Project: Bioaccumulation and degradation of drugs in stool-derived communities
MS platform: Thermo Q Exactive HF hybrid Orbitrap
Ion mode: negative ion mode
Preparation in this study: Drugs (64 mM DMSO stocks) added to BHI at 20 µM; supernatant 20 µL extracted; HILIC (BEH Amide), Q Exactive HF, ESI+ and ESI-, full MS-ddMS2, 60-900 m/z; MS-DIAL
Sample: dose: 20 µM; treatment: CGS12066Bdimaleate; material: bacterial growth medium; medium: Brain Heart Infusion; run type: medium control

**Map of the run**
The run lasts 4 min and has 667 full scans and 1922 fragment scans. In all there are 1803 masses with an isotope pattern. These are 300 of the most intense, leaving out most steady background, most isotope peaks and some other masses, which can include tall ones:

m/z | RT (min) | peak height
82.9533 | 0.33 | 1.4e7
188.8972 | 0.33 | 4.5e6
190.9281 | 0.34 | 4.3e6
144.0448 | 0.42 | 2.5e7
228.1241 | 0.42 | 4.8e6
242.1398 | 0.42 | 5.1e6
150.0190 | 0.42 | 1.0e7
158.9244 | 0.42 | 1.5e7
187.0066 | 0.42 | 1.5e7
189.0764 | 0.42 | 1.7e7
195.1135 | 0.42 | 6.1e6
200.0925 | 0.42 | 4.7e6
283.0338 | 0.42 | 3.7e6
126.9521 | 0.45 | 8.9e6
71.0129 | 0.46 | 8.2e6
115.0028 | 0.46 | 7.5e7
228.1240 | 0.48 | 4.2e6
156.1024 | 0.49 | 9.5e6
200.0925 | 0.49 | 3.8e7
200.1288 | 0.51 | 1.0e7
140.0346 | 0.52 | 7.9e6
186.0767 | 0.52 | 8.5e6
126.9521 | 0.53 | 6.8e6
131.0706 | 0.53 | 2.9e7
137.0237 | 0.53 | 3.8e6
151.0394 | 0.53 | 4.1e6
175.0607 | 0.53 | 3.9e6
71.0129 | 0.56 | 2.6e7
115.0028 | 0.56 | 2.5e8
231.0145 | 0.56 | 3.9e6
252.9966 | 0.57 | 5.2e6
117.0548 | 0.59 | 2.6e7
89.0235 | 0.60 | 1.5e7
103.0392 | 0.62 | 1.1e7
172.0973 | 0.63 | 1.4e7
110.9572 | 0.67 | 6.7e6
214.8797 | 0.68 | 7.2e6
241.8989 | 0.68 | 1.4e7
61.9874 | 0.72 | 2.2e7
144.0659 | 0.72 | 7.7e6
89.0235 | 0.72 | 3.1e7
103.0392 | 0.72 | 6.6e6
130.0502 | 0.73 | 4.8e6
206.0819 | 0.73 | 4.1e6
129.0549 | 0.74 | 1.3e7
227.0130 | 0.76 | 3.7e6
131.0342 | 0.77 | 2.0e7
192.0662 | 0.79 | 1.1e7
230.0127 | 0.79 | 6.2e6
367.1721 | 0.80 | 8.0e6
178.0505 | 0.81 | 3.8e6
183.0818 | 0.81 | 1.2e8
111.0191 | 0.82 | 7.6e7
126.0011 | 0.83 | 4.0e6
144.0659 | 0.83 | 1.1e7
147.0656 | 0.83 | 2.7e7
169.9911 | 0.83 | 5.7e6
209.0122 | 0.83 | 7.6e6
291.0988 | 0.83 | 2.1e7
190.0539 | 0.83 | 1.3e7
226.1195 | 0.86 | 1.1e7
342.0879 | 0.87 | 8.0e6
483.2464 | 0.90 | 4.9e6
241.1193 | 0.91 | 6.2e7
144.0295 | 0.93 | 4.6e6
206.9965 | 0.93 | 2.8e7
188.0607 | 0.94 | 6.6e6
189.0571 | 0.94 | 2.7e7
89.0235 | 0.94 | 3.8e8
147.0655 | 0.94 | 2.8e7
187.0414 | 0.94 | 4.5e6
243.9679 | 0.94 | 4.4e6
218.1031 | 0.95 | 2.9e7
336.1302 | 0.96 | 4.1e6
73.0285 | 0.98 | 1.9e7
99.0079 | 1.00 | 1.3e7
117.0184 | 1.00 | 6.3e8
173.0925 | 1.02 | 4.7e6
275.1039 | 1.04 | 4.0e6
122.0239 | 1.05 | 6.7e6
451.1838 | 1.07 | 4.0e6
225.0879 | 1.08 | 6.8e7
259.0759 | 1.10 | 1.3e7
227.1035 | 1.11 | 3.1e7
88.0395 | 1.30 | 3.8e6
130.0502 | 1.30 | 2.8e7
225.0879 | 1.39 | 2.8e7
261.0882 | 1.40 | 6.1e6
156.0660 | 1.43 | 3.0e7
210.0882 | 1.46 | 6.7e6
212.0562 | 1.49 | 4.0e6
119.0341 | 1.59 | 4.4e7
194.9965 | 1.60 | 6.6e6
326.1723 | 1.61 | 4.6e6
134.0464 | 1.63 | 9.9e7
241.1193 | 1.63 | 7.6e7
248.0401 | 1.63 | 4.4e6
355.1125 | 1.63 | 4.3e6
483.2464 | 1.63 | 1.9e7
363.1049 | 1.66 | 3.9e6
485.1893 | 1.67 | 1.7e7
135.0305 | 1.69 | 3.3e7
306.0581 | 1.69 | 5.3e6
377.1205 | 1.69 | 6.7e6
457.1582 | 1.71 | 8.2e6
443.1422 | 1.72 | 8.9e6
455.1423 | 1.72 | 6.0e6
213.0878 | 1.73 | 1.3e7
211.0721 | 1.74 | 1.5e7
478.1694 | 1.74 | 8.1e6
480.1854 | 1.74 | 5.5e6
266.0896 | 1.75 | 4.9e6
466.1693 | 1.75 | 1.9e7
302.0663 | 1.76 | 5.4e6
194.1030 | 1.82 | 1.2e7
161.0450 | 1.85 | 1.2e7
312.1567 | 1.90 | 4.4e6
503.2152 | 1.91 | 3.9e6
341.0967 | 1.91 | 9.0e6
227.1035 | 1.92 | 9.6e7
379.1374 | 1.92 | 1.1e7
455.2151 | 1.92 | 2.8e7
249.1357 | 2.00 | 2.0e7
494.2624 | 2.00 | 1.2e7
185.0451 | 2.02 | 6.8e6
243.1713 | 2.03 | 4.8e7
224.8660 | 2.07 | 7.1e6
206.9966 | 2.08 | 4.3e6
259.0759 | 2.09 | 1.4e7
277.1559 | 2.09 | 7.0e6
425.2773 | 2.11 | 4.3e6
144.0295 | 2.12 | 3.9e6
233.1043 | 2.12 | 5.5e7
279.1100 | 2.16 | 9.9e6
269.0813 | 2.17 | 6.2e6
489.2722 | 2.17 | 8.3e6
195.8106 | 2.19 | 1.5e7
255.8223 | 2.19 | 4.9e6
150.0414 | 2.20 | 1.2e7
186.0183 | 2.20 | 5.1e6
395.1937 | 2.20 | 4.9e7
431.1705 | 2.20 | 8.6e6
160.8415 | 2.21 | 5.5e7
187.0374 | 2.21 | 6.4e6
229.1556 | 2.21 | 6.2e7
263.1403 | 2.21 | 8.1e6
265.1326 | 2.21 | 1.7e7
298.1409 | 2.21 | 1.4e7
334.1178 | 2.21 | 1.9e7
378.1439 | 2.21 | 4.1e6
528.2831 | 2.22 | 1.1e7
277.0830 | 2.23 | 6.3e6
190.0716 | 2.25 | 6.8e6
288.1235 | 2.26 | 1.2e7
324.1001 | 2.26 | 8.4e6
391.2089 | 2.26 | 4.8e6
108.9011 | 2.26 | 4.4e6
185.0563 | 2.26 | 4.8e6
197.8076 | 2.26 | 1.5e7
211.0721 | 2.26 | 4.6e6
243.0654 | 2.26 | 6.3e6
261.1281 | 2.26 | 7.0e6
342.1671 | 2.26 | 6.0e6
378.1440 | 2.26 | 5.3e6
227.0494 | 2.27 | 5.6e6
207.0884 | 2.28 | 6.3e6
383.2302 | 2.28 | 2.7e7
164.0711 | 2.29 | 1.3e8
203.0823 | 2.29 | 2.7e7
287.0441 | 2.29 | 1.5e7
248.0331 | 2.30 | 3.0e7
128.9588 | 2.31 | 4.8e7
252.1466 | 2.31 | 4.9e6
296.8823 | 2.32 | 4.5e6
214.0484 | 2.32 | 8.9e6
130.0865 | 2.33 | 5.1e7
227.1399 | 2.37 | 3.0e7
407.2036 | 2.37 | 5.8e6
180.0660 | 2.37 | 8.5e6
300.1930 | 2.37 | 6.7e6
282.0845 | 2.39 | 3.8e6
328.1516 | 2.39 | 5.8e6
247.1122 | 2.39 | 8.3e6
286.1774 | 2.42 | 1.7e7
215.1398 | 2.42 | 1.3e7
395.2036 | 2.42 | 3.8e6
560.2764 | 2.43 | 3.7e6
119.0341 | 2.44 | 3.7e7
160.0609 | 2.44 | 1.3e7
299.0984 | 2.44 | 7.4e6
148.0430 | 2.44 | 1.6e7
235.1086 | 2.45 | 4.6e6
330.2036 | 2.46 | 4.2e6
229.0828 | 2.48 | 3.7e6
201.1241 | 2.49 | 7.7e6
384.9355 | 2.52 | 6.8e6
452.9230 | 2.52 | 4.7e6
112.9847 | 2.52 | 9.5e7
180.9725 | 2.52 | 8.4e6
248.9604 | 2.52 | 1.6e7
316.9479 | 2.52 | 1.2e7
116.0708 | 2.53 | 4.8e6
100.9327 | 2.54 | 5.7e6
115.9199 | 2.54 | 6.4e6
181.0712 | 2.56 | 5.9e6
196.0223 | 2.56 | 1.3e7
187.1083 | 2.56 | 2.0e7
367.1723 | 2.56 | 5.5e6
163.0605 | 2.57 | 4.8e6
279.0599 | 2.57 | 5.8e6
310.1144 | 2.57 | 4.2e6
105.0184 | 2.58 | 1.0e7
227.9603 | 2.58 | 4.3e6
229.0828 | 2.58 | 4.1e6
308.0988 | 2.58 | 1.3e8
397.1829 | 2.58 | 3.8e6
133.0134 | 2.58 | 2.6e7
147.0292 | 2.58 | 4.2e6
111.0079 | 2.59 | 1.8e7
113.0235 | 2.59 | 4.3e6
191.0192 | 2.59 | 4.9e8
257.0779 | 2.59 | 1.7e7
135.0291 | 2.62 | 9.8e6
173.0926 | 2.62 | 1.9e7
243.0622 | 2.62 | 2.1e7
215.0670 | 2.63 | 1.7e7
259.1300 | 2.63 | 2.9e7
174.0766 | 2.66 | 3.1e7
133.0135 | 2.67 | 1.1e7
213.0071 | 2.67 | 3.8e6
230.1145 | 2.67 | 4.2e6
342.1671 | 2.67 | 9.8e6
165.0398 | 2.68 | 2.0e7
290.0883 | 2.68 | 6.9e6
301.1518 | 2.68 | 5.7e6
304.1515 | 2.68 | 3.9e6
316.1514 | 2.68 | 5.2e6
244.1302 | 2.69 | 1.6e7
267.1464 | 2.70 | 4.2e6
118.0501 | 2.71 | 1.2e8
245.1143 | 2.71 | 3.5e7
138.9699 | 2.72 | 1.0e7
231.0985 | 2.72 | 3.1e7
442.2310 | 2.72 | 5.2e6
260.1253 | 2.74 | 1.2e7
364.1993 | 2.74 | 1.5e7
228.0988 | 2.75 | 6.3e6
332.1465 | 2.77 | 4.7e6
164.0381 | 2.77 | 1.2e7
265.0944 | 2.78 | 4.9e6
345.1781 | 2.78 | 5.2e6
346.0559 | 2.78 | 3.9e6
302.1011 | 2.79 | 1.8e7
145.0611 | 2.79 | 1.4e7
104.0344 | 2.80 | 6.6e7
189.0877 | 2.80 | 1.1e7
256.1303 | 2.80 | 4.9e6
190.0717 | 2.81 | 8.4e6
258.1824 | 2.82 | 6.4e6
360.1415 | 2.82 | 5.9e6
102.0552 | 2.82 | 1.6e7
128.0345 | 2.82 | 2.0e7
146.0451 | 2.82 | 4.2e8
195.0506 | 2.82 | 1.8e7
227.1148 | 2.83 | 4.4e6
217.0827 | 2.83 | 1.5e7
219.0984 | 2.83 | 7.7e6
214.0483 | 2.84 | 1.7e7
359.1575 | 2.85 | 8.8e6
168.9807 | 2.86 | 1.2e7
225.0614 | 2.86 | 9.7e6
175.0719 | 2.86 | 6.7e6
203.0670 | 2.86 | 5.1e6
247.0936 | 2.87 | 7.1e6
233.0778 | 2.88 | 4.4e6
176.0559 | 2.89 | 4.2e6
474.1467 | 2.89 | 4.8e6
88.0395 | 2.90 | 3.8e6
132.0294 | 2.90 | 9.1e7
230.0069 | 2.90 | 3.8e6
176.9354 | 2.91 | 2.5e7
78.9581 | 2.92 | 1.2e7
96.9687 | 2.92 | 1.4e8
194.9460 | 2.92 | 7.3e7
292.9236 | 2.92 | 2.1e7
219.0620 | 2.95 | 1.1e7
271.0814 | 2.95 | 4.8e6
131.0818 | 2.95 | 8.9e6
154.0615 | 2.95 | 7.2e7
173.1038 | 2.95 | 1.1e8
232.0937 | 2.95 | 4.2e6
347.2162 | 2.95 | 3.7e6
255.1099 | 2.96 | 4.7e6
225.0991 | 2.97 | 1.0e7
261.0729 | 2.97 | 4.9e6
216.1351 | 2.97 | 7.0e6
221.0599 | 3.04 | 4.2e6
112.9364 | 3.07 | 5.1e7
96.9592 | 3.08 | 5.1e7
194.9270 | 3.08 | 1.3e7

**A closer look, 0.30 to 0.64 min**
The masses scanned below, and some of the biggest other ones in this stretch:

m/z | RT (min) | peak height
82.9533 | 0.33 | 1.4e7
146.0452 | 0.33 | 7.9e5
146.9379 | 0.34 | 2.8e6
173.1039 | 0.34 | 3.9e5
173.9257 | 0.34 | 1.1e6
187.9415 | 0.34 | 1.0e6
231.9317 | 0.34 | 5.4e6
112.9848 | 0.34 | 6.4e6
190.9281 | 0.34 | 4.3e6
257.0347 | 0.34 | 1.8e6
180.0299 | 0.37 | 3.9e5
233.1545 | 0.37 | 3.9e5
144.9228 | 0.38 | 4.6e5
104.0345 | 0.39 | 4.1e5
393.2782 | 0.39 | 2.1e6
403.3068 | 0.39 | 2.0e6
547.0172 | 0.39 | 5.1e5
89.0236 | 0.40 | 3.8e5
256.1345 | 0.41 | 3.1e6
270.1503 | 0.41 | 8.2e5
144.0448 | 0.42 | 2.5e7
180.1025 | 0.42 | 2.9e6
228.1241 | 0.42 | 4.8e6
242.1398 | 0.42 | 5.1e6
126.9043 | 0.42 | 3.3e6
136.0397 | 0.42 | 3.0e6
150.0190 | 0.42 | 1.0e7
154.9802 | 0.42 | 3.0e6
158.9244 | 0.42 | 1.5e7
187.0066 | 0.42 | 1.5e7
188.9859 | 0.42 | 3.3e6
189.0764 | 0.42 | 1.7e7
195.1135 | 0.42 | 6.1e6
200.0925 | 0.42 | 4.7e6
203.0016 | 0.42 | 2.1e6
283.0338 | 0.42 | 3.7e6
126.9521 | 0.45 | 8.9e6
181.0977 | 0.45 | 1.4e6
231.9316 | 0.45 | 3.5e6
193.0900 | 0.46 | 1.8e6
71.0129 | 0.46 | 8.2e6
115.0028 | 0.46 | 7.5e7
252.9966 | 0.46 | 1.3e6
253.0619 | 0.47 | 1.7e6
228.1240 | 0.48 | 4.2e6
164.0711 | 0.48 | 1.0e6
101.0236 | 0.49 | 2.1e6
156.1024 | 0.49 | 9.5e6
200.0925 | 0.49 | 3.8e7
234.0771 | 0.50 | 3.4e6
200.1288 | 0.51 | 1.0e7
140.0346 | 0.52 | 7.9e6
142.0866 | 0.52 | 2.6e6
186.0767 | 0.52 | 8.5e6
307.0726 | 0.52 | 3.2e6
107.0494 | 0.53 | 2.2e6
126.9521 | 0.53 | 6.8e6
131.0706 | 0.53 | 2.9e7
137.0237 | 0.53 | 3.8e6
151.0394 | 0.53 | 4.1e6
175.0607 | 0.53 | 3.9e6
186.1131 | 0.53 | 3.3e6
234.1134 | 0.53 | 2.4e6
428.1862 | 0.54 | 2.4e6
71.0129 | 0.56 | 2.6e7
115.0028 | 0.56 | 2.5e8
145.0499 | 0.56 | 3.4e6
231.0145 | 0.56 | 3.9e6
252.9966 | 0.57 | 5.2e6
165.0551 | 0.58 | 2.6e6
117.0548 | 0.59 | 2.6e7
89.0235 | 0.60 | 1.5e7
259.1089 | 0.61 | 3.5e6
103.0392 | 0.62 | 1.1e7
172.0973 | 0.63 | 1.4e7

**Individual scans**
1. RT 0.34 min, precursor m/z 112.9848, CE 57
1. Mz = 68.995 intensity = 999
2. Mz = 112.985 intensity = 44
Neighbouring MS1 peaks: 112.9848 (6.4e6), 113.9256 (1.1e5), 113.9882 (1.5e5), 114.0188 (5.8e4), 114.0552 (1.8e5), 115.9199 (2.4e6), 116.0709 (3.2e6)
Likely Trifluoroacetic acid, O=C(O)C(F)(F)F (C2HF3O2, [M-H]-). This scan alone may not settle the call. Estimated probability 0.78.
Candidates for C2HF3O2 [M-H]-, with the chance of each: Trifluoroacetic acid, O=C(O)C(F)(F)F, p=78%; other, p=22%
Peaks: 68.995 CF3-; 112.985 C2F3O2- precursor

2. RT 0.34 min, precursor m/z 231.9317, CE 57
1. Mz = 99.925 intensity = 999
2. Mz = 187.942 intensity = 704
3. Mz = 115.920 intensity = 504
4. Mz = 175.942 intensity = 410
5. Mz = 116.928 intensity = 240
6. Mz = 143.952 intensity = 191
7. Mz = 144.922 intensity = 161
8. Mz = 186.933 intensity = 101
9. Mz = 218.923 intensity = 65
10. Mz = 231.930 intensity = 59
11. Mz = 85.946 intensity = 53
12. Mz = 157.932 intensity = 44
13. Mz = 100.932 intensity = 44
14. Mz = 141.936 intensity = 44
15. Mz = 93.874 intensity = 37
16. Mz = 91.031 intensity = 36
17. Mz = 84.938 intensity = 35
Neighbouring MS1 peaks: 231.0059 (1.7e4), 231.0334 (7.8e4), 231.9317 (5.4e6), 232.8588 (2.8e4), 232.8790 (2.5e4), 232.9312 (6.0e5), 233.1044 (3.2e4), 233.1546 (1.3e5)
Reads as inorganic or metal-containing ion. Estimated probability 0.80.

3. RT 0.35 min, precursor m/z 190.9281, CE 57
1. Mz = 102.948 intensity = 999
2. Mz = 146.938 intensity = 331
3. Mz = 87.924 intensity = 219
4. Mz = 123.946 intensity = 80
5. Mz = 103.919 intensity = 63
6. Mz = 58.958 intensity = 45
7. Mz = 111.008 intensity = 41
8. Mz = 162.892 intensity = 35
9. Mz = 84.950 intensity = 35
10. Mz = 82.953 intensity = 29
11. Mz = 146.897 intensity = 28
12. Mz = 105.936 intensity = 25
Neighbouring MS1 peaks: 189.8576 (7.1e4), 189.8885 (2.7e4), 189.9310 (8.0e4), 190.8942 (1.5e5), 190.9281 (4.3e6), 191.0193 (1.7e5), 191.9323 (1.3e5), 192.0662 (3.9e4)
Reads as inorganic or metal-containing ion. Estimated probability 0.80.

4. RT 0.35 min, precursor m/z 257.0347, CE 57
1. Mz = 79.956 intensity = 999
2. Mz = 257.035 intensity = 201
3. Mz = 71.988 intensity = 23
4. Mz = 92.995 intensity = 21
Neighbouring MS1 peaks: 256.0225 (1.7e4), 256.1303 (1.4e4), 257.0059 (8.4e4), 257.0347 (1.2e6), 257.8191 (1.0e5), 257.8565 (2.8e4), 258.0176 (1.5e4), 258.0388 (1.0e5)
Best ion formula, uncertain: C11H6F3N2O2-. The selected precursor is its M+2 isotope peak.

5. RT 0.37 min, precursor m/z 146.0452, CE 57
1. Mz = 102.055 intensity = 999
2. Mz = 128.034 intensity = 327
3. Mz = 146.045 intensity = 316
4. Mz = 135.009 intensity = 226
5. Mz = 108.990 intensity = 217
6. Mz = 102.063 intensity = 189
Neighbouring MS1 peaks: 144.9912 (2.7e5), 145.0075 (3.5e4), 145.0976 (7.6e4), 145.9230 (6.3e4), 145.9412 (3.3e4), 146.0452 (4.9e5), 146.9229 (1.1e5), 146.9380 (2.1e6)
[M-H]- of C5H9NO4; a weak lead is glutamic acid, NC(CCC(=O)O)C(=O)O or something close to it. Estimated probability 0.52.
Candidates for C5H9NO4 [M-H]-, with the chance of each: glutamic acid, NC(CCC(=O)O)C(=O)O, p=48%; 3-Aminopentanedioic acid, NC(CC(=O)O)CC(=O)O, p=7%; threo-beta-Methylaspartic acid, CC(C(=O)O)C(N)C(=O)O, p=5%; other, p=40%
Peaks: 102.055 C4H8NO2-; 128.034 C5H6NO3-; 146.045 C5H8NO4- precursor

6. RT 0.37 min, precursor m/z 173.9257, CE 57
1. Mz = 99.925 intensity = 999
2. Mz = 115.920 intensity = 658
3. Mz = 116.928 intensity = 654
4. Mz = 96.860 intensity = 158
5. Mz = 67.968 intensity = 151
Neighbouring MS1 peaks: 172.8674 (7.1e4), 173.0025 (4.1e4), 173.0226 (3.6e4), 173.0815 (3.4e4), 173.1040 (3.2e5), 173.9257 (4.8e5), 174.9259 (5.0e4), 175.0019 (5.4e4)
Reads as metal adduct ion. Estimated probability 0.86.

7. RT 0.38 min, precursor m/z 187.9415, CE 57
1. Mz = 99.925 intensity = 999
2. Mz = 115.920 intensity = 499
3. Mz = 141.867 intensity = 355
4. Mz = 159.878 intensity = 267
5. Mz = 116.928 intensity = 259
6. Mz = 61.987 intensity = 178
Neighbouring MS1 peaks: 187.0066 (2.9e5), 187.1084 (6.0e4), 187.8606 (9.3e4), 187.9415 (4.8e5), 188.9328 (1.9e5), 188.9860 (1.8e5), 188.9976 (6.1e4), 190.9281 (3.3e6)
Reads as inorganic or metal-containing ion. Estimated probability 0.80.

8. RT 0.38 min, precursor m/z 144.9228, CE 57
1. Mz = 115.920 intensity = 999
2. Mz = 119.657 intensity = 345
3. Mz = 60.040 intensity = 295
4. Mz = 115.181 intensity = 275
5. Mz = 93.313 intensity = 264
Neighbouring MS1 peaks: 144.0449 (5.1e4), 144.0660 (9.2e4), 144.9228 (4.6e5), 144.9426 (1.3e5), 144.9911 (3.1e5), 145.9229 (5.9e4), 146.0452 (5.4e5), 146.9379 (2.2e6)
Reads as inorganic or metal-containing ion. This scan alone may not settle the call. Estimated probability 0.78. The spectrum may be mixed.

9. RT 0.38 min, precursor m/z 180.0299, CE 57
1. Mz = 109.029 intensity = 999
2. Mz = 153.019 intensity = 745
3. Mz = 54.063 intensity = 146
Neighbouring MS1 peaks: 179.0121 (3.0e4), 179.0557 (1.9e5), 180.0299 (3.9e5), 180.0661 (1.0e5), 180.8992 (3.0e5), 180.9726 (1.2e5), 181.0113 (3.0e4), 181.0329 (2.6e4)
Best ion formula, uncertain: C8H6NO4-. Estimated probability 0.66.
Candidates for C8H7NO4 [M-H]-, with the chance of each: 4,6-dihydroxy-3,4-dihydro-1,3-benzoxazin-2-one, O=C1NC(O)c2cc(O)ccc2O1, p=12%; other, p=88%
Peaks: 109.029 C6H5O2-; 153.019 C7H5O4-

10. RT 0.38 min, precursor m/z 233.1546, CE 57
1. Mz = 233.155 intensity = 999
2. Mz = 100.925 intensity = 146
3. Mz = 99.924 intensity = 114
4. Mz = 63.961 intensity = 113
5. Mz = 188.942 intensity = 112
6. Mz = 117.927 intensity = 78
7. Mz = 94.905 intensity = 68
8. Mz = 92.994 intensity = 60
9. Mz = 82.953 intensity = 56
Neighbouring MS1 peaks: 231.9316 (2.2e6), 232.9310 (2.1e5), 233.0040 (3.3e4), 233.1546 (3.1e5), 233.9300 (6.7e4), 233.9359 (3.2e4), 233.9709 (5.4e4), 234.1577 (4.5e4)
Best ion formula, uncertain: C15H21O2-. This scan alone may not settle the call.

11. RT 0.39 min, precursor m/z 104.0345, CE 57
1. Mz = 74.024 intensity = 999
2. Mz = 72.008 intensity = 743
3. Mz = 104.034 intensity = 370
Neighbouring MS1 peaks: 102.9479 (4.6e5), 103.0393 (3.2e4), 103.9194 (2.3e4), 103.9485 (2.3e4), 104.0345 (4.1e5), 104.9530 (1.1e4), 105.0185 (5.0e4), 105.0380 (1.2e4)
Ion C3H6NO3-, likely [M-H]- of C3H7NO3; structure open. This scan alone may not settle the call. Estimated probability 0.77.
Candidates for C3H7NO3 [M-H]-, with the chance of each: SERINE, NC(CO)C(=O)O, p=14%; 2-hydroxy-2-methoxyacetamide, COC(O)C(N)=O, p=5%; 2,3-dihydroxypropanamide, NC(=O)C(O)CO, p=3%; N-hydroxy-2-methoxyacetamide, COCC(=O)NO, p=3%; other, p=75%
Peaks: 72.008 C2H2NO2-; 74.024 C2H4NO2-; 104.034 C3H6NO3- precursor

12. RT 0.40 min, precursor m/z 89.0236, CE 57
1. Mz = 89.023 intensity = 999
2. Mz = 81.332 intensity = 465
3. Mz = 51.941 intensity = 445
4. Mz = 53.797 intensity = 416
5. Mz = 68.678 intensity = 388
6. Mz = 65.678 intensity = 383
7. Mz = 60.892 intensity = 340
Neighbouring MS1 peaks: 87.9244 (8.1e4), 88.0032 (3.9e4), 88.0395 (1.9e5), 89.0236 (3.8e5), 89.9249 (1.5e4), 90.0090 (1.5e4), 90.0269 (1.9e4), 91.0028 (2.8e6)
Ion formula C3H5O3-; adduct and structure open. This scan alone may not settle the call. Much of the strong signal is not assigned to this ion.

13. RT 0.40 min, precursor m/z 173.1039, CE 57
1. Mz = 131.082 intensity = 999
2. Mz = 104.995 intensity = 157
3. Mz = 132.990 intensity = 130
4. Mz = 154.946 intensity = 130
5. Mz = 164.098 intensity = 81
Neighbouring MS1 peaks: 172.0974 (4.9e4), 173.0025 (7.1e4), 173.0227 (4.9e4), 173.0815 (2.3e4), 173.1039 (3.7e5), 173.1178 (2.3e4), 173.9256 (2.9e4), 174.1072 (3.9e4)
[M-H]- of C6H14N4O2; best candidate, uncertain: Arginine, NC(N)=NCCCC(N)C(=O)O. Estimated probability 0.64. Likely class: Carboxylic acids and derivatives.
Candidates for C6H14N4O2 [M-H]-, with the chance of each: Arginine, NC(N)=NCCCC(N)C(=O)O, p=64%; other, p=36%
Peaks: 131.082 C5H11N2O2-

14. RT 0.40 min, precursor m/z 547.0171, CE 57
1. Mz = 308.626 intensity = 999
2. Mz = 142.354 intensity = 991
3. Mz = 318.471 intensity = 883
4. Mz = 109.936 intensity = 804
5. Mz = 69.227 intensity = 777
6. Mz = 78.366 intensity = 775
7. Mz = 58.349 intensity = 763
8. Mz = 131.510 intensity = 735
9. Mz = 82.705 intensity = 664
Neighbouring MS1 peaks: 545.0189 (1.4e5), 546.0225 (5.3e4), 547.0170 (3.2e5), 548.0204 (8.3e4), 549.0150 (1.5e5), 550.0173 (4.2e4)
Best ion formula, uncertain: C20H19O14S2-. Another ion of the same compound would help confirm this. Much of the strong signal is not assigned to this ion.

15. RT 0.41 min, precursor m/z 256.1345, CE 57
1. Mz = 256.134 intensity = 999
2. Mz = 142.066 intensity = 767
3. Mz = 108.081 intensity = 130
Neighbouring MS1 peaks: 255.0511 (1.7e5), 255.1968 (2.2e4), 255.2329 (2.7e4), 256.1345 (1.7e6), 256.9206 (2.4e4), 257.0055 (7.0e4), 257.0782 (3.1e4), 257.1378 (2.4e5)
Best ion formula, uncertain: C16H18NO2-. Estimated probability 0.78.
Peaks: 108.081 C7H10N-; 142.066 C10H8N-; 256.134 C16H18NO2- precursor

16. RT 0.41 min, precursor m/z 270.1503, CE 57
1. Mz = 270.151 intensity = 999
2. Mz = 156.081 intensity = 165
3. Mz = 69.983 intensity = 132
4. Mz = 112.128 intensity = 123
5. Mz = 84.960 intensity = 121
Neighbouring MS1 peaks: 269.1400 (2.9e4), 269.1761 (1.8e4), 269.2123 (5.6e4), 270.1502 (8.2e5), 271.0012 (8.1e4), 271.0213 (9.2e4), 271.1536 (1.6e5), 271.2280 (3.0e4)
Best ion formula, uncertain: C17H20NO2-. This scan alone may not settle the call.

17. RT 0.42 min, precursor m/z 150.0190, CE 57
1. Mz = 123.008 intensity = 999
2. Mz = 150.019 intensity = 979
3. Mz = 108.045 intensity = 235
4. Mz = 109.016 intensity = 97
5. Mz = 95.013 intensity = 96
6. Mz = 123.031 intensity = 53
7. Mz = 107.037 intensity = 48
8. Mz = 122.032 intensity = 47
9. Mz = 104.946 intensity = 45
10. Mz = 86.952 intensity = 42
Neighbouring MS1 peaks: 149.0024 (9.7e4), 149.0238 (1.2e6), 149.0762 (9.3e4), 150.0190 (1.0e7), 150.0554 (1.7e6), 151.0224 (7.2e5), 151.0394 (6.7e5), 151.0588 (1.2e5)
Best ion formula, uncertain: C7H4NO3-. Estimated probability 0.52.
Candidates for C7H5NO3 [M-H]-, with the chance of each: N-(3,6-dioxocyclohexa-1,4-dien-1-yl)formamide, O=CNC1=CC(=O)C=CC1=O, p=7%; 1,3-benzoxazole-4,7-diol, Oc1ccc(O)c2ocnc12, p=6%; O=CNC1=CC(=O)C(=O)C=C1 (in silico), p=5%; 1,3-benzoxazole-6,7-diol, Oc1ccc2ncoc2c1O, p=3%; other, p=79%
Peaks: 95.013 C5H3O2-; 150.019 C7H4NO3- precursor

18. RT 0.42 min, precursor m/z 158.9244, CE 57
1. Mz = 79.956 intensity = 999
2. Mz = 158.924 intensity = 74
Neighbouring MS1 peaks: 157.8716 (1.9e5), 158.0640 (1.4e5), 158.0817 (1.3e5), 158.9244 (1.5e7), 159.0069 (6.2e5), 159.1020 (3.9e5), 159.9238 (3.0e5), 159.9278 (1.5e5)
[M-H]- of CH4O3S3; best candidate, uncertain: (sulfodisulfanyl)methane, CSSS(=O)(=O)O. This scan alone may not settle the call. Estimated probability 0.69.
Candidates for CH4O3S3 [M-H]-, with the chance of each: (sulfodisulfanyl)methane, CSSS(=O)(=O)O, p=69%; other, p=31%

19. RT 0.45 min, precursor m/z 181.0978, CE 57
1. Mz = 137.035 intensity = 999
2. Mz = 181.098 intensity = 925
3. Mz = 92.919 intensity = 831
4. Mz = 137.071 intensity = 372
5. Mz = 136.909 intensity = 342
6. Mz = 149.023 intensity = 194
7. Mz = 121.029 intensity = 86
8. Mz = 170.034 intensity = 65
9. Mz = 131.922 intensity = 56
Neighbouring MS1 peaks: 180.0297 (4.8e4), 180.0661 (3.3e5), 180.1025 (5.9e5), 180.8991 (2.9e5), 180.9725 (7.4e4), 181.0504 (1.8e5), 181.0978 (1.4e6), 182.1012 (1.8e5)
Ion C9H13N2O2-, likely [M-H]- of C9H14N2O2; structure open. Estimated probability 0.75.
Candidates for C9H14N2O2 [M-H]-, with the chance of each: 5-pentan-2-yl-1H-pyrimidine-2,4-dione, CCCC(C)c1c[nH]c(=O)[nH]c1=O, p=26%; CCC1(CC)C(=O)NC(=O)N=C1C (in silico), p=7%; 6-methyl-5-(2-methylpropyl)-1H-pyrimidine-2,4-dione, Cc1[nH]c(=O)[nH]c(=O)c1CC(C)C, p=5%; 5,5-diethyl-2-methyl-1H-pyrimidine-4,6-dione, CCC1(CC)C(=O)N=C(C)NC1=O, p=3%; other, p=59%
Peaks: 121.029 C7H5O2-; 137.035 C6H5N2O2-; 137.071 C7H9N2O-; 181.098 C9H13N2O2- precursor

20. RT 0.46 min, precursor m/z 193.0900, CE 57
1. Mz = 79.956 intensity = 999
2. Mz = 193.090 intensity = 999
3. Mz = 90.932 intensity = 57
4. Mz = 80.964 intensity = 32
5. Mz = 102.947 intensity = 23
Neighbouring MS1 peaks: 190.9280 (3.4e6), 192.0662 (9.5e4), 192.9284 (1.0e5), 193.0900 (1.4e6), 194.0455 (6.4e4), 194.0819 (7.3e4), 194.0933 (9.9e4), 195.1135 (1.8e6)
[M-H]- of C8H18O3S; best candidate, uncertain: octane-1-sulfonic acid, CCCCCCCCS(=O)(=O)O. Estimated probability 0.66.
Candidates for C8H18O3S [M-H]-, with the chance of each: octane-1-sulfonic acid, CCCCCCCCS(=O)(=O)O, p=66%; other, p=34%

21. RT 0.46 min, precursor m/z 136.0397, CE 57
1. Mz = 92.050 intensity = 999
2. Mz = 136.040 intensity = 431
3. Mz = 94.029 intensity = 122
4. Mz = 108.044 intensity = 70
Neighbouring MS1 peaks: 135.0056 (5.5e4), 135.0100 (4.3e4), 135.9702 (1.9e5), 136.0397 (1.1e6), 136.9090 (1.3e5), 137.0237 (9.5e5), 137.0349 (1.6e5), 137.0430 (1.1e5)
Ion C7H6NO2-, likely [M-H]- of C7H7NO2; structure open. Estimated probability 0.87.
Candidates for C7H7NO2 [M-H]-, with the chance of each: 3-Pyridylacetic acid, O=C(O)Cc1cccnc1, p=37%; 2-Pyridylacetic acid, O=C(O)Cc1ccccn1, p=8%; other, p=55%
Peaks: 92.050 C6H6N-; 94.029 C5H4NO-; 108.044 C6H6NO-; 136.040 C7H6NO2- precursor

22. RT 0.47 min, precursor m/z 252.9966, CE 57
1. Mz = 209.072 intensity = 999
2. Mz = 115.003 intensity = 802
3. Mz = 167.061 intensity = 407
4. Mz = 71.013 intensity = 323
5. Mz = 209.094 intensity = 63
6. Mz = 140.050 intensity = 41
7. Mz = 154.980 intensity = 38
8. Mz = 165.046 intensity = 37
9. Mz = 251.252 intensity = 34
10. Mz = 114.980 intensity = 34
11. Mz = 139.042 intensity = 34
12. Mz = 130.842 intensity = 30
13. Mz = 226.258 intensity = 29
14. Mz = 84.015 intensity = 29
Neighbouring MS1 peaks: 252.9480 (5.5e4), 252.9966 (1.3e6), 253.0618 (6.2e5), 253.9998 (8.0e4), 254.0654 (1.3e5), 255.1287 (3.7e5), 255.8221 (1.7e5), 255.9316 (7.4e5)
Low-mass fragments fit 115.003 C4H3O4-, 71.013 C3H3O2-.

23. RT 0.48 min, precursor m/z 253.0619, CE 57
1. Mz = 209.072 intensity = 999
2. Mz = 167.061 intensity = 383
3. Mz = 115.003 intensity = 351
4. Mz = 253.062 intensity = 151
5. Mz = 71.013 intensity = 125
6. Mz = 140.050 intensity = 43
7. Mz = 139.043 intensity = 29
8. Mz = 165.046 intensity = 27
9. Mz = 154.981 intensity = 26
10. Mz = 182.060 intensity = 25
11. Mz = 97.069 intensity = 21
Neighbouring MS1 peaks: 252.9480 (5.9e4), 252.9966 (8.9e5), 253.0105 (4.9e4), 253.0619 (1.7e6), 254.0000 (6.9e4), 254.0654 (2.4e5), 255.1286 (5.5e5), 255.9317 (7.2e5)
[M-H]- of C14H10N2O3; best candidate, uncertain: 9H-Pyrido(3,4-b)indole-3-carboxylic acid, 1-acetyl-, CC(=O)c1nc(C(=O)O)cc2c1[nH]c1ccccc12. Estimated probability 0.62.
Candidates for C14H10N2O3 [M-H]-, with the chance of each: 9H-Pyrido(3,4-b)indole-3-carboxylic acid, 1-acetyl-, CC(=O)c1nc(C(=O)O)cc2c1[nH]c1ccccc12, p=62%; 1-acetylpyrido[3,4-b]indole-1-carboxylic acid, CC(=O)C1(C(=O)O)N=CC=C2C1=Nc1ccccc12, p=6%; 6-acetyl-9H-pyrido[3,4-b]indole-3-carboxylic acid, CC(=O)c1ccc2[nH]c3cnc(C(=O)O)cc3c2c1, p=3%; other, p=29%
Peaks: 71.013 C3H3O2-; 140.050 C10H6N-; 167.061 C11H7N2-; 209.072 C13H9N2O-; 253.062 C14H9N2O3- precursor

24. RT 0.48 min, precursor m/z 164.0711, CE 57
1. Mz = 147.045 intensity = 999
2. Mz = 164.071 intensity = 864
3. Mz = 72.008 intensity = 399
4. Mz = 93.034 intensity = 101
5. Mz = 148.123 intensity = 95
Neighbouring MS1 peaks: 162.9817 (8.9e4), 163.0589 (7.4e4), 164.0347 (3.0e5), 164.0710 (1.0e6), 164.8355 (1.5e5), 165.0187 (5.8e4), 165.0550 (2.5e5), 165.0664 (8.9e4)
[M-H]- of C9H11NO2; a weak lead is Phenylalanine, NC(Cc1ccccc1)C(=O)O or something close to it. Estimated probability 0.52.
Candidates for C9H11NO2 [M-H]-, with the chance of each: Phenylalanine, NC(Cc1ccccc1)C(=O)O, p=21%; other, p=79%
Peaks: 72.008 C2H2NO2-; 93.034 C6H5O-; 147.045 C9H7O2-; 164.071 C9H10NO2- precursor

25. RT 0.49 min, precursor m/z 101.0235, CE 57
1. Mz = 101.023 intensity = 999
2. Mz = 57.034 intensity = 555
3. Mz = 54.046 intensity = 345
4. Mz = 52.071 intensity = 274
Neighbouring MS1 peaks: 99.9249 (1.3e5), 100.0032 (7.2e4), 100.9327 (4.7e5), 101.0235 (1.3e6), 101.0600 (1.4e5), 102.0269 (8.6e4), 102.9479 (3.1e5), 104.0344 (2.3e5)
Best ion formula, uncertain: C4H5O3-.

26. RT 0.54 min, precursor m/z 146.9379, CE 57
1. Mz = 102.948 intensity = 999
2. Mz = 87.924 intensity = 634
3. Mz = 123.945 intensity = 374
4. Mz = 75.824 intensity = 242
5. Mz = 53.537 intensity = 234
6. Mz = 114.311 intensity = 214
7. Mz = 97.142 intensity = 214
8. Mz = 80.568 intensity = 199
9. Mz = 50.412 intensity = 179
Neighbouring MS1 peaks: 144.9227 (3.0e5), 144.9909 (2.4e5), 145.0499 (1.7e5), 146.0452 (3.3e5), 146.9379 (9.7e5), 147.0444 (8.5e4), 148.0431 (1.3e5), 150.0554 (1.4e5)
Probably not a sample metabolite as such: iron adduct ion, FeC2H3O4-. Estimated probability 0.96.

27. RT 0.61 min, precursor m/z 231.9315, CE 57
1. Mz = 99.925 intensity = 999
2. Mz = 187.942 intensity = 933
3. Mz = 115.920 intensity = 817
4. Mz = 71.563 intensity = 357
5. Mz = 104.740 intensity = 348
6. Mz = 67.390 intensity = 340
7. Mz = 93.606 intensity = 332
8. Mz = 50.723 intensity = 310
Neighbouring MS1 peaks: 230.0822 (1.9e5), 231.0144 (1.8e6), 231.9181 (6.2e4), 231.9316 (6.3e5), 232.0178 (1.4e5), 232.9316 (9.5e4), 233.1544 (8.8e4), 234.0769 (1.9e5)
Reads as inorganic or metal-containing ion. This scan alone may not settle the call. Estimated probability 0.78.

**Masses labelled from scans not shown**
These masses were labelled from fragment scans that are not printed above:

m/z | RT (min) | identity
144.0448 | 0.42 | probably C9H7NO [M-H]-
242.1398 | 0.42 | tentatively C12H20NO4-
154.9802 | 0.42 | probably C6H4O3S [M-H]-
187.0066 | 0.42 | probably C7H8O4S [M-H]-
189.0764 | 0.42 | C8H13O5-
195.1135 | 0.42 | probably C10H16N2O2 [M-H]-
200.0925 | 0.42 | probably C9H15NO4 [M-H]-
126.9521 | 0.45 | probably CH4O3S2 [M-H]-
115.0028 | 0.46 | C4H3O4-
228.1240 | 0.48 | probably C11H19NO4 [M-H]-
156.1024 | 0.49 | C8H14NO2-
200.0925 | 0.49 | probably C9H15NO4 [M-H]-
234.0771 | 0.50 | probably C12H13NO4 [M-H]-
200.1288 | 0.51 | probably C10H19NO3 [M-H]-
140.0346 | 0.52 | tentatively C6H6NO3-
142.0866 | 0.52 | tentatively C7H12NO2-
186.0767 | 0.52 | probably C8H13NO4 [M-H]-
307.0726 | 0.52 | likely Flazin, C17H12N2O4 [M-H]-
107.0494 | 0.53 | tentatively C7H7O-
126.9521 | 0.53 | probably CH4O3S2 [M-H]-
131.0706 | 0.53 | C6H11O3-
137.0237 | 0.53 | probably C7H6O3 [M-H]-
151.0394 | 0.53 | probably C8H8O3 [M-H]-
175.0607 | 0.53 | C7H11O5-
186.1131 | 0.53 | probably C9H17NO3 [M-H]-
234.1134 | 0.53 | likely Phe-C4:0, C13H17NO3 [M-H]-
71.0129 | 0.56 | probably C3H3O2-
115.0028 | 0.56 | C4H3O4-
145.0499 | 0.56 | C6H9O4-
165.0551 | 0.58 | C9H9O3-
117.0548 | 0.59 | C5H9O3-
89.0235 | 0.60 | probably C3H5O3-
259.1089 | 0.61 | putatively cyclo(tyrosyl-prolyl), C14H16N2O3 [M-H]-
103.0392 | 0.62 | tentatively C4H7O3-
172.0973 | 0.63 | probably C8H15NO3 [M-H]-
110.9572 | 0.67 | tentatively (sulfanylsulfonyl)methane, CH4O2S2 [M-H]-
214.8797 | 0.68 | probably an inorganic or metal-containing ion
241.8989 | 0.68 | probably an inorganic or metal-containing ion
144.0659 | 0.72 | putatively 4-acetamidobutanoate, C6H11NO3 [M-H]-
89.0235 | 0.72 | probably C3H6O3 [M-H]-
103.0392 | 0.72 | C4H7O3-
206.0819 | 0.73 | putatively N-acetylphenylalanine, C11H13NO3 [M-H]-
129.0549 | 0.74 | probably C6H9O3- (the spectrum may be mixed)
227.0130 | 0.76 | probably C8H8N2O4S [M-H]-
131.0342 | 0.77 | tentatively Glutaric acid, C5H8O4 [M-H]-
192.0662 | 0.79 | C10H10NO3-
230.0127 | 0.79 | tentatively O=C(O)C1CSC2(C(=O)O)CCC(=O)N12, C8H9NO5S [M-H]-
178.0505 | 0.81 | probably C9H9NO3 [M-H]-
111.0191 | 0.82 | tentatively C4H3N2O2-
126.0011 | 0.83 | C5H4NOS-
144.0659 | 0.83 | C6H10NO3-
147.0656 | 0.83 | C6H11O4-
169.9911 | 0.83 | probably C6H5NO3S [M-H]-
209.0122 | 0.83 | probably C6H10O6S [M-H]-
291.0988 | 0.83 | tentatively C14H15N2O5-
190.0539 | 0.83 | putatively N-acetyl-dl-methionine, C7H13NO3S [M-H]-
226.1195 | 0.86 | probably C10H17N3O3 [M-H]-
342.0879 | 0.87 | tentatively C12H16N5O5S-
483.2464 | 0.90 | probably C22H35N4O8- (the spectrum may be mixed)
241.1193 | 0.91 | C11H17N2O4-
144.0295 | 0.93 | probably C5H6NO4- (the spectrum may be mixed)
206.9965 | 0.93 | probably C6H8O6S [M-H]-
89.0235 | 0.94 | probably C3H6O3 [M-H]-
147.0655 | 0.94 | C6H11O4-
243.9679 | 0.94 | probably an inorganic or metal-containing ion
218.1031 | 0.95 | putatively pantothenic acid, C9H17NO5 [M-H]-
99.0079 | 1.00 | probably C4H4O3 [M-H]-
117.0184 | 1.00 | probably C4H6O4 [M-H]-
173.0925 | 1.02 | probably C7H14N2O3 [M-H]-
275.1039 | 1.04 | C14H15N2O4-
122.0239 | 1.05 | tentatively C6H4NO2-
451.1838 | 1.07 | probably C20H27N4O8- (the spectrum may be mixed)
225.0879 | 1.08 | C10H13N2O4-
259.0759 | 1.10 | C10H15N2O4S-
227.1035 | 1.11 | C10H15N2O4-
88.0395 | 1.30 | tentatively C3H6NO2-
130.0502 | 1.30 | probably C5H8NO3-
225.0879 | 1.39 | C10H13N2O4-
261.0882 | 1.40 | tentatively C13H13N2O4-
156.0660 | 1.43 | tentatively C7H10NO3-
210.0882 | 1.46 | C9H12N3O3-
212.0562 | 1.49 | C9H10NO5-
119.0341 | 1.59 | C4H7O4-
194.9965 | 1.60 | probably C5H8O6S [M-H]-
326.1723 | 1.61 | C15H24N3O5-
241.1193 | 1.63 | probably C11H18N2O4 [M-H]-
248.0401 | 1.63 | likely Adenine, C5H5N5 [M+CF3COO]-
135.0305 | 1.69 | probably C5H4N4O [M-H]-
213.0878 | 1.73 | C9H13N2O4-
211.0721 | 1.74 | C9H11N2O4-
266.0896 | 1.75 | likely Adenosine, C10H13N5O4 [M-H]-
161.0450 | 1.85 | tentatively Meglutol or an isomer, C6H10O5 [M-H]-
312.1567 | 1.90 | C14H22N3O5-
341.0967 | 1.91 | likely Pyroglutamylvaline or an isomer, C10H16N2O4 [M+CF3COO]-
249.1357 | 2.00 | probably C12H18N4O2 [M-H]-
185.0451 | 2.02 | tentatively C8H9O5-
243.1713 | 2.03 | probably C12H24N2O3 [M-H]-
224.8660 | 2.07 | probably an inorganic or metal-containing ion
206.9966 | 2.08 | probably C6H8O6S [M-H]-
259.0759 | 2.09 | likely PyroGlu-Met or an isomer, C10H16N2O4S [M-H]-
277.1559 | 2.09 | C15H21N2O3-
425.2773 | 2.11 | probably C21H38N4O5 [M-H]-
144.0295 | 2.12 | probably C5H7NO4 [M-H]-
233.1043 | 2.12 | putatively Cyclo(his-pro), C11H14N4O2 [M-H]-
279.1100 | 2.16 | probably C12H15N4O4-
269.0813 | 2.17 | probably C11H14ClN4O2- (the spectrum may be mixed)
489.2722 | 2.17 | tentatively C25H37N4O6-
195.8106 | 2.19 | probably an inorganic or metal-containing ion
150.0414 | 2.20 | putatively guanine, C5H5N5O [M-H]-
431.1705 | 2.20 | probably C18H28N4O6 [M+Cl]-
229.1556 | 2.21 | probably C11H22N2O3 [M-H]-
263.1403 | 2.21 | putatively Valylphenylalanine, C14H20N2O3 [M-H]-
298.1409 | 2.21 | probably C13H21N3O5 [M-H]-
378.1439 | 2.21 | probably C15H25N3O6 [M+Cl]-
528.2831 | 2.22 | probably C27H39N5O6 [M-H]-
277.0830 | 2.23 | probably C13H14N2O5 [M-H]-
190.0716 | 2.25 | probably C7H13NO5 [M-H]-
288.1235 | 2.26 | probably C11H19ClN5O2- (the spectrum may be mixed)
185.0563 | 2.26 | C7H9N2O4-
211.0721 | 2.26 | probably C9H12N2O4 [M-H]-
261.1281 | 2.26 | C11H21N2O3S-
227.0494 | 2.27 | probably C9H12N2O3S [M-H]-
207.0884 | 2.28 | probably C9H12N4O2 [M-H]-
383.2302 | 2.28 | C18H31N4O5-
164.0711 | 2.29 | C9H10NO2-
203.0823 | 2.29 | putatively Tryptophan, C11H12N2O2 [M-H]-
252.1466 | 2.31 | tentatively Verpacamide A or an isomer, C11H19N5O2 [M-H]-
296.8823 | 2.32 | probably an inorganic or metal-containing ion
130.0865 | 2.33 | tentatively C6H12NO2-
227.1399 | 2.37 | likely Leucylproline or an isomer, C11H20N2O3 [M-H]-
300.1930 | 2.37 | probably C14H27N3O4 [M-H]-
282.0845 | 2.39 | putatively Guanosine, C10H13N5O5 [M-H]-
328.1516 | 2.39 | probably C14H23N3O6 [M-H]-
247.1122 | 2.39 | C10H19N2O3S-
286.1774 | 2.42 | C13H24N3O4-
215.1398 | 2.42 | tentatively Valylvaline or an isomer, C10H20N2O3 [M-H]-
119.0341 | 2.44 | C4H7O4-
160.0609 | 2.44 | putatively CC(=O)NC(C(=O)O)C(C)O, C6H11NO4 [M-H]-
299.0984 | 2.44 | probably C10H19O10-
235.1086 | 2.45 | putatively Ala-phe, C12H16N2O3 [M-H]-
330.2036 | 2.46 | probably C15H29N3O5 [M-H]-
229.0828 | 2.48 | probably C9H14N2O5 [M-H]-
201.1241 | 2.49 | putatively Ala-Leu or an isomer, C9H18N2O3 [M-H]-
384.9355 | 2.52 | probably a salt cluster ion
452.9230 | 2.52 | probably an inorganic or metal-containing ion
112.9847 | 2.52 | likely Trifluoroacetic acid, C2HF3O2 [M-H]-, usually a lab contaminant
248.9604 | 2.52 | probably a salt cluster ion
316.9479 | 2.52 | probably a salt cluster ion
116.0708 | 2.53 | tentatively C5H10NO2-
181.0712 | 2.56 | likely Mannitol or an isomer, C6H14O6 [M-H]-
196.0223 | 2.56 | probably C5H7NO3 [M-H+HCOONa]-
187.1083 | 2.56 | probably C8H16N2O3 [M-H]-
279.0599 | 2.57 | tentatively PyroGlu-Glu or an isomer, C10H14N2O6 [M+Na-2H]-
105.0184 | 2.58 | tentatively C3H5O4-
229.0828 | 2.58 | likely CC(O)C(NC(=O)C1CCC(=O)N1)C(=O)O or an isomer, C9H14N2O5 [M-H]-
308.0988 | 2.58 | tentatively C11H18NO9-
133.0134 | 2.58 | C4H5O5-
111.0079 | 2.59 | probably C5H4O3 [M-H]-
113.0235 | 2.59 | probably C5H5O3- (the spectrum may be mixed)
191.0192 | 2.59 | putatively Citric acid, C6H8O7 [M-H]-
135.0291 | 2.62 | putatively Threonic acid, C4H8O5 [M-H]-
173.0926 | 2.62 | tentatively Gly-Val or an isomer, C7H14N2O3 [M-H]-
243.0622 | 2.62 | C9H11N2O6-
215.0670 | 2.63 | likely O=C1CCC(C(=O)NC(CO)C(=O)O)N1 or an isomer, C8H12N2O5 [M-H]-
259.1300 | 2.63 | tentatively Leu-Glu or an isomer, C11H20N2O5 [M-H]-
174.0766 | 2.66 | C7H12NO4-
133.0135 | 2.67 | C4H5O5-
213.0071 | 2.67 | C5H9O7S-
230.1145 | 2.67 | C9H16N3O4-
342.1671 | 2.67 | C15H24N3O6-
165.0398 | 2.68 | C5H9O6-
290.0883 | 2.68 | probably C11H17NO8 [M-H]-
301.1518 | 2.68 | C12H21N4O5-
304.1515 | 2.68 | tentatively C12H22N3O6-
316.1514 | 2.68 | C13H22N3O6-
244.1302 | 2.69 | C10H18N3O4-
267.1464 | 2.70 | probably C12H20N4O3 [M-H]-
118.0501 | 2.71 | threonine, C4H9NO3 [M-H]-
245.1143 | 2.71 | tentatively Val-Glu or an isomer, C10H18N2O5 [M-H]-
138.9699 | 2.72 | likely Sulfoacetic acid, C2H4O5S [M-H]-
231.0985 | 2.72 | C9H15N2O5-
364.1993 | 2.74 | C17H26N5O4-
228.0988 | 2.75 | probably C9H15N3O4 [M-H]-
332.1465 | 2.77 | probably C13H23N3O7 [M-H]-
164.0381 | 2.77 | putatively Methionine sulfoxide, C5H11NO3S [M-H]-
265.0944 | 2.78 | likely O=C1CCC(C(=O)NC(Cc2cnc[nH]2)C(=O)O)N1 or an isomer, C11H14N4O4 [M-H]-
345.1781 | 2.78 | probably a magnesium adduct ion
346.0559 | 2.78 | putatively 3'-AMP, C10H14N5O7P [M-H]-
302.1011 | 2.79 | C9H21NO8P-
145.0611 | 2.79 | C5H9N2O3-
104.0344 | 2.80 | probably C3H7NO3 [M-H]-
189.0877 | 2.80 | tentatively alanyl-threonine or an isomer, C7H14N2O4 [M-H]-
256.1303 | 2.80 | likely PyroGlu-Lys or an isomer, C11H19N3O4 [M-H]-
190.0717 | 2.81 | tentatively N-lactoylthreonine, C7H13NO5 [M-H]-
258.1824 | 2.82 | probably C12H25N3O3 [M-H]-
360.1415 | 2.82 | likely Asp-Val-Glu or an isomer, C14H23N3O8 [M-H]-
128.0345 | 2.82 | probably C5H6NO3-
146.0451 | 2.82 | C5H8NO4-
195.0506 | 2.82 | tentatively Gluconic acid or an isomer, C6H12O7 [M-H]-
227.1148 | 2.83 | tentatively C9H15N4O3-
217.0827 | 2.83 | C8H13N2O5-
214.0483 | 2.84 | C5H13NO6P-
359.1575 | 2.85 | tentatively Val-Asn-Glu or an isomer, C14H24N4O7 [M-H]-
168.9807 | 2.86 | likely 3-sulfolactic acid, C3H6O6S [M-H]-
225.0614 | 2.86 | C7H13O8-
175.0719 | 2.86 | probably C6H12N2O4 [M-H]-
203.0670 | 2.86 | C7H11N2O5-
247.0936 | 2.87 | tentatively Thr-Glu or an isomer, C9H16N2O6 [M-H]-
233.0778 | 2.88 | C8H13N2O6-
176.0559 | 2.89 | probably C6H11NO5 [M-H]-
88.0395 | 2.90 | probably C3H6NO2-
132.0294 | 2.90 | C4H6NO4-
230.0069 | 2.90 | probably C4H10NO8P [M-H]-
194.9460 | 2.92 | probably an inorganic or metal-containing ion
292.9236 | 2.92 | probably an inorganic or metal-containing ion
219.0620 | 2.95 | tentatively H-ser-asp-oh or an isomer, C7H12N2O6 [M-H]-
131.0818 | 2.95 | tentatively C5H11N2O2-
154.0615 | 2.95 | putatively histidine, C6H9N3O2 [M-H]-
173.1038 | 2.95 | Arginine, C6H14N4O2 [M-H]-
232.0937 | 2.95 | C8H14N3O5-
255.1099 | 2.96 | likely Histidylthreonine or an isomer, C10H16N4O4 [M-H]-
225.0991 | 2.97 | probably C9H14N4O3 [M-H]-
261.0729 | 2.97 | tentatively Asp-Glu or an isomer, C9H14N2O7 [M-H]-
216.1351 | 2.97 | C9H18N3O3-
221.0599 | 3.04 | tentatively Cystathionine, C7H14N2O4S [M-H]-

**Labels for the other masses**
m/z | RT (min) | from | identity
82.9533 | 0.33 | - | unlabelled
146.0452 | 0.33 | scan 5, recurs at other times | tentatively glutamic acid or an isomer, C5H9NO4 [M-H]- (perhaps background, or a peak's tail)
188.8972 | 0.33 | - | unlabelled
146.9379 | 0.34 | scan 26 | probably an iron adduct ion
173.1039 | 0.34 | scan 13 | tentatively Arginine, C6H14N4O2 [M-H]-
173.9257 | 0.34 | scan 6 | probably a metal adduct ion
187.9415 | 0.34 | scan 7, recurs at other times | probably an inorganic or metal-containing ion (perhaps background, or a peak's tail)
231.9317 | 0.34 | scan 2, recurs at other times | probably an inorganic or metal-containing ion (perhaps background, or a peak's tail)
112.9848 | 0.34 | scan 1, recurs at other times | likely Trifluoroacetic acid, C2HF3O2 [M-H]-, usually a lab contaminant (perhaps background, or a peak's tail)
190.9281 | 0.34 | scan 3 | probably an inorganic or metal-containing ion
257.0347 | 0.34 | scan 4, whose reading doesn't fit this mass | unlabelled
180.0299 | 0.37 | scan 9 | tentatively C8H6NO4-
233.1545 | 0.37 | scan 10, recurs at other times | tentatively C15H21O2- (perhaps background, or a peak's tail)
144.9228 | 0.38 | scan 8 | probably an inorganic or metal-containing ion
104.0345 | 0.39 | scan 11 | probably C3H7NO3 [M-H]-
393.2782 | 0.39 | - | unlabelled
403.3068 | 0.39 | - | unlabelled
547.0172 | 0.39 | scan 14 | tentatively C20H19O14S2- (the spectrum may be mixed)
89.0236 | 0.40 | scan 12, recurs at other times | probably C3H5O3- (the spectrum may be mixed) (perhaps background, or a peak's tail)
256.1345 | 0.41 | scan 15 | tentatively C16H18NO2-
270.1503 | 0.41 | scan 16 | tentatively C17H20NO2-
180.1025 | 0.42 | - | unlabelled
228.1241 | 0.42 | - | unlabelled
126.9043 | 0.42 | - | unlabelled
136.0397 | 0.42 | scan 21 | probably C7H7NO2 [M-H]-
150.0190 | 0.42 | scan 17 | tentatively C7H4NO3-
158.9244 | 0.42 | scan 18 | tentatively (sulfodisulfanyl)methane, CH4O3S3 [M-H]-
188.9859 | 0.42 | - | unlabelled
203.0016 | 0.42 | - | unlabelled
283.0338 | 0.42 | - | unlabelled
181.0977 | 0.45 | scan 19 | probably C9H14N2O2 [M-H]-
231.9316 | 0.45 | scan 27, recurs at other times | probably an inorganic or metal-containing ion (perhaps background, or a peak's tail)
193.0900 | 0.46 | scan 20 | tentatively octane-1-sulfonic acid, C8H18O3S [M-H]-, usually a lab contaminant
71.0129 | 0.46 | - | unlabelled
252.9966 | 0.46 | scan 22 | unlabelled
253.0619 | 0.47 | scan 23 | tentatively 9H-Pyrido(3,4-b)indole-3-carboxylic acid, 1-acetyl-, C14H10N2O3 [M-H]-
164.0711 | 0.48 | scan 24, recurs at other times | tentatively Phenylalanine or an isomer, C9H11NO2 [M-H]- (perhaps background, or a peak's tail)
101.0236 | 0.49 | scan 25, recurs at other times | tentatively C4H5O3- (perhaps background, or a peak's tail)
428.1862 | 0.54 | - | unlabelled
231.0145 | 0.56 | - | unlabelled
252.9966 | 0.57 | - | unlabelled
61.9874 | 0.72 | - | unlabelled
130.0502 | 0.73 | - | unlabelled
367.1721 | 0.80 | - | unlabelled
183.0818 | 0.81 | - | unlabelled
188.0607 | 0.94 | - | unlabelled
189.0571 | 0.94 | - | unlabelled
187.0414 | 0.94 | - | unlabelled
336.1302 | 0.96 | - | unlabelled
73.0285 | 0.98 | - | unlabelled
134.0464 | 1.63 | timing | probably [M-H]- of the molecule that gives 248.0401 (likely Adenine)
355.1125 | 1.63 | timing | probably [M+CF3COO]- of the molecule that gives 241.1193 (C11H18N2O4)
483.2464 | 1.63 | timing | probably [2M-H]- of the molecule that gives 241.1193 (C11H18N2O4)
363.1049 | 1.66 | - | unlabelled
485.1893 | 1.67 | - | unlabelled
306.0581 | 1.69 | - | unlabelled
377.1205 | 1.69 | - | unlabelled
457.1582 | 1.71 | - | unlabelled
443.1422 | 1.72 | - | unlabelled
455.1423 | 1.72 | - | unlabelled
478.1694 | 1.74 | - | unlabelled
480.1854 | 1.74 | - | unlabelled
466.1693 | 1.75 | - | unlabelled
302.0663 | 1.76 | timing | probably [M+Cl]- of the molecule that gives 266.0896 (likely Adenosine)
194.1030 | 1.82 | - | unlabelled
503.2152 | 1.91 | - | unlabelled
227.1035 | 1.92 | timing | probably [M-H]- of the molecule that gives 341.0967 (likely Pyroglutamylvaline or an isomer)
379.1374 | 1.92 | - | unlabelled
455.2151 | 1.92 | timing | probably [2M-H]- of the molecule that gives 341.0967 (likely Pyroglutamylvaline or an isomer)
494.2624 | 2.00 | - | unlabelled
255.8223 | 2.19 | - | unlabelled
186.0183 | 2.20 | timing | probably [M+Cl]- of the molecule that gives 150.0414 (putatively guanine)
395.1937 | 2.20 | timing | probably [M-H]- of the molecule that gives 431.1705 (C18H28N4O6)
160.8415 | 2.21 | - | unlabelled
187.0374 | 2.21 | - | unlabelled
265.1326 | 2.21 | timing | probably [M+Cl]- of the molecule that gives 229.1556 (C11H22N2O3)
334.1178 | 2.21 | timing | probably [M+Cl]- of the molecule that gives 298.1409 (C13H21N3O5)
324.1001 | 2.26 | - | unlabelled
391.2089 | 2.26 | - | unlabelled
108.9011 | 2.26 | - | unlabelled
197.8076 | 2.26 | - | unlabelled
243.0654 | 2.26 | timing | probably [M+Cl]- of the molecule that gives 207.0884 (C9H12N4O2)
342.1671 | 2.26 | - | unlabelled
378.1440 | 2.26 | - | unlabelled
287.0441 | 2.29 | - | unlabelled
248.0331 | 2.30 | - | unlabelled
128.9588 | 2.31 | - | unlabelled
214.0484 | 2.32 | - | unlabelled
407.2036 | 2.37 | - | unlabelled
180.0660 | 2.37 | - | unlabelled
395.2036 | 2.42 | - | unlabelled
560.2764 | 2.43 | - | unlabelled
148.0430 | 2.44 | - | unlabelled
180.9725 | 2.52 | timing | probably [M-H+HCOONa]- of the molecule that gives 112.9847 (likely Trifluoroacetic acid), usually a lab contaminant
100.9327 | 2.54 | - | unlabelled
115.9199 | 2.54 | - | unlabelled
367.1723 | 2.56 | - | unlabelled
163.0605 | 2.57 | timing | probably [M-H-H2O]- of the molecule that gives 181.0712 (likely Mannitol or an isomer)
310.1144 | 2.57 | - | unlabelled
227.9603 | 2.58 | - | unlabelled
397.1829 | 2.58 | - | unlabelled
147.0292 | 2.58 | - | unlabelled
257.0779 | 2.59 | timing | probably [M-H]- of the molecule that gives 279.0599 (tentatively PyroGlu-Glu or an isomer)
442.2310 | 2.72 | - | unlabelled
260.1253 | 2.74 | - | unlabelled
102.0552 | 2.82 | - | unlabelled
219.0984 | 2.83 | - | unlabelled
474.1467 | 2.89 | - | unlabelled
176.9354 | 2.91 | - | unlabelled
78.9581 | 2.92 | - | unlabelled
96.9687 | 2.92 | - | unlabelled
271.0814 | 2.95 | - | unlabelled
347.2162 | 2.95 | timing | probably [2M-H]- of the molecule that gives 173.1038 (Arginine)
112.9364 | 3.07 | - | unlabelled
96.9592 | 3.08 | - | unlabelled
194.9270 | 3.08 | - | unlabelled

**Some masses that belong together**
- At 1.63 min, 2 masses probably come from one molecule, likely Adenine (C5H5N5): 248.0401 [M+CF3COO]- and 134.0464 [M-H]-.
- At 1.63 min, 3 masses probably come from one molecule, C11H18N2O4: 241.1193 [M-H]-, 355.1125 [M+CF3COO]- and 483.2464 [2M-H]-.
- At 1.75 min, 2 masses probably come from one molecule, likely Adenosine (C10H13N5O4): 266.0896 [M-H]- and 302.0663 [M+Cl]-.
- At 1.91 min, 3 masses probably come from one molecule, likely Pyroglutamylvaline or an isomer (C10H16N2O4): 341.0967 [M+CF3COO]-, 227.1035 [M-H]- and 455.2151 [2M-H]-.
- At 2.20 min, 2 masses probably come from one molecule, putatively guanine (C5H5N5O): 150.0414 [M-H]- and 186.0183 [M+Cl]-.
- At 2.20 min, 2 masses probably come from one molecule, C18H28N4O6: 431.1705 [M+Cl]- and 395.1937 [M-H]-.
- At 2.21 min, 2 masses probably come from one molecule, C11H22N2O3: 229.1556 [M-H]- and 265.1326 [M+Cl]-.
- At 2.21 min, 2 masses probably come from one molecule, C13H21N3O5: 298.1409 [M-H]- and 334.1178 [M+Cl]-.
- At 2.28 min, 2 masses probably come from one molecule, C9H12N4O2: 207.0884 [M-H]- and 243.0654 [M+Cl]-.
- At 2.52 min, 2 masses probably come from one molecule, likely Trifluoroacetic acid (C2HF3O2), usually a lab contaminant: 112.9847 [M-H]- and 180.9725 [M-H+HCOONa]-.
- At 2.56 min, 2 masses probably come from one molecule, likely Mannitol or an isomer (C6H14O6): 181.0712 [M-H]- and 163.0605 [M-H-H2O]-.
- At 2.57 min, 2 masses probably come from one molecule, tentatively PyroGlu-Glu or an isomer (C10H14N2O6): 279.0599 [M+Na-2H]- and 257.0779 [M-H]-.
- At 2.95 min, 2 masses probably come from one molecule, Arginine (C6H14N4O2): 173.1038 [M-H]- and 347.2162 [2M-H]-.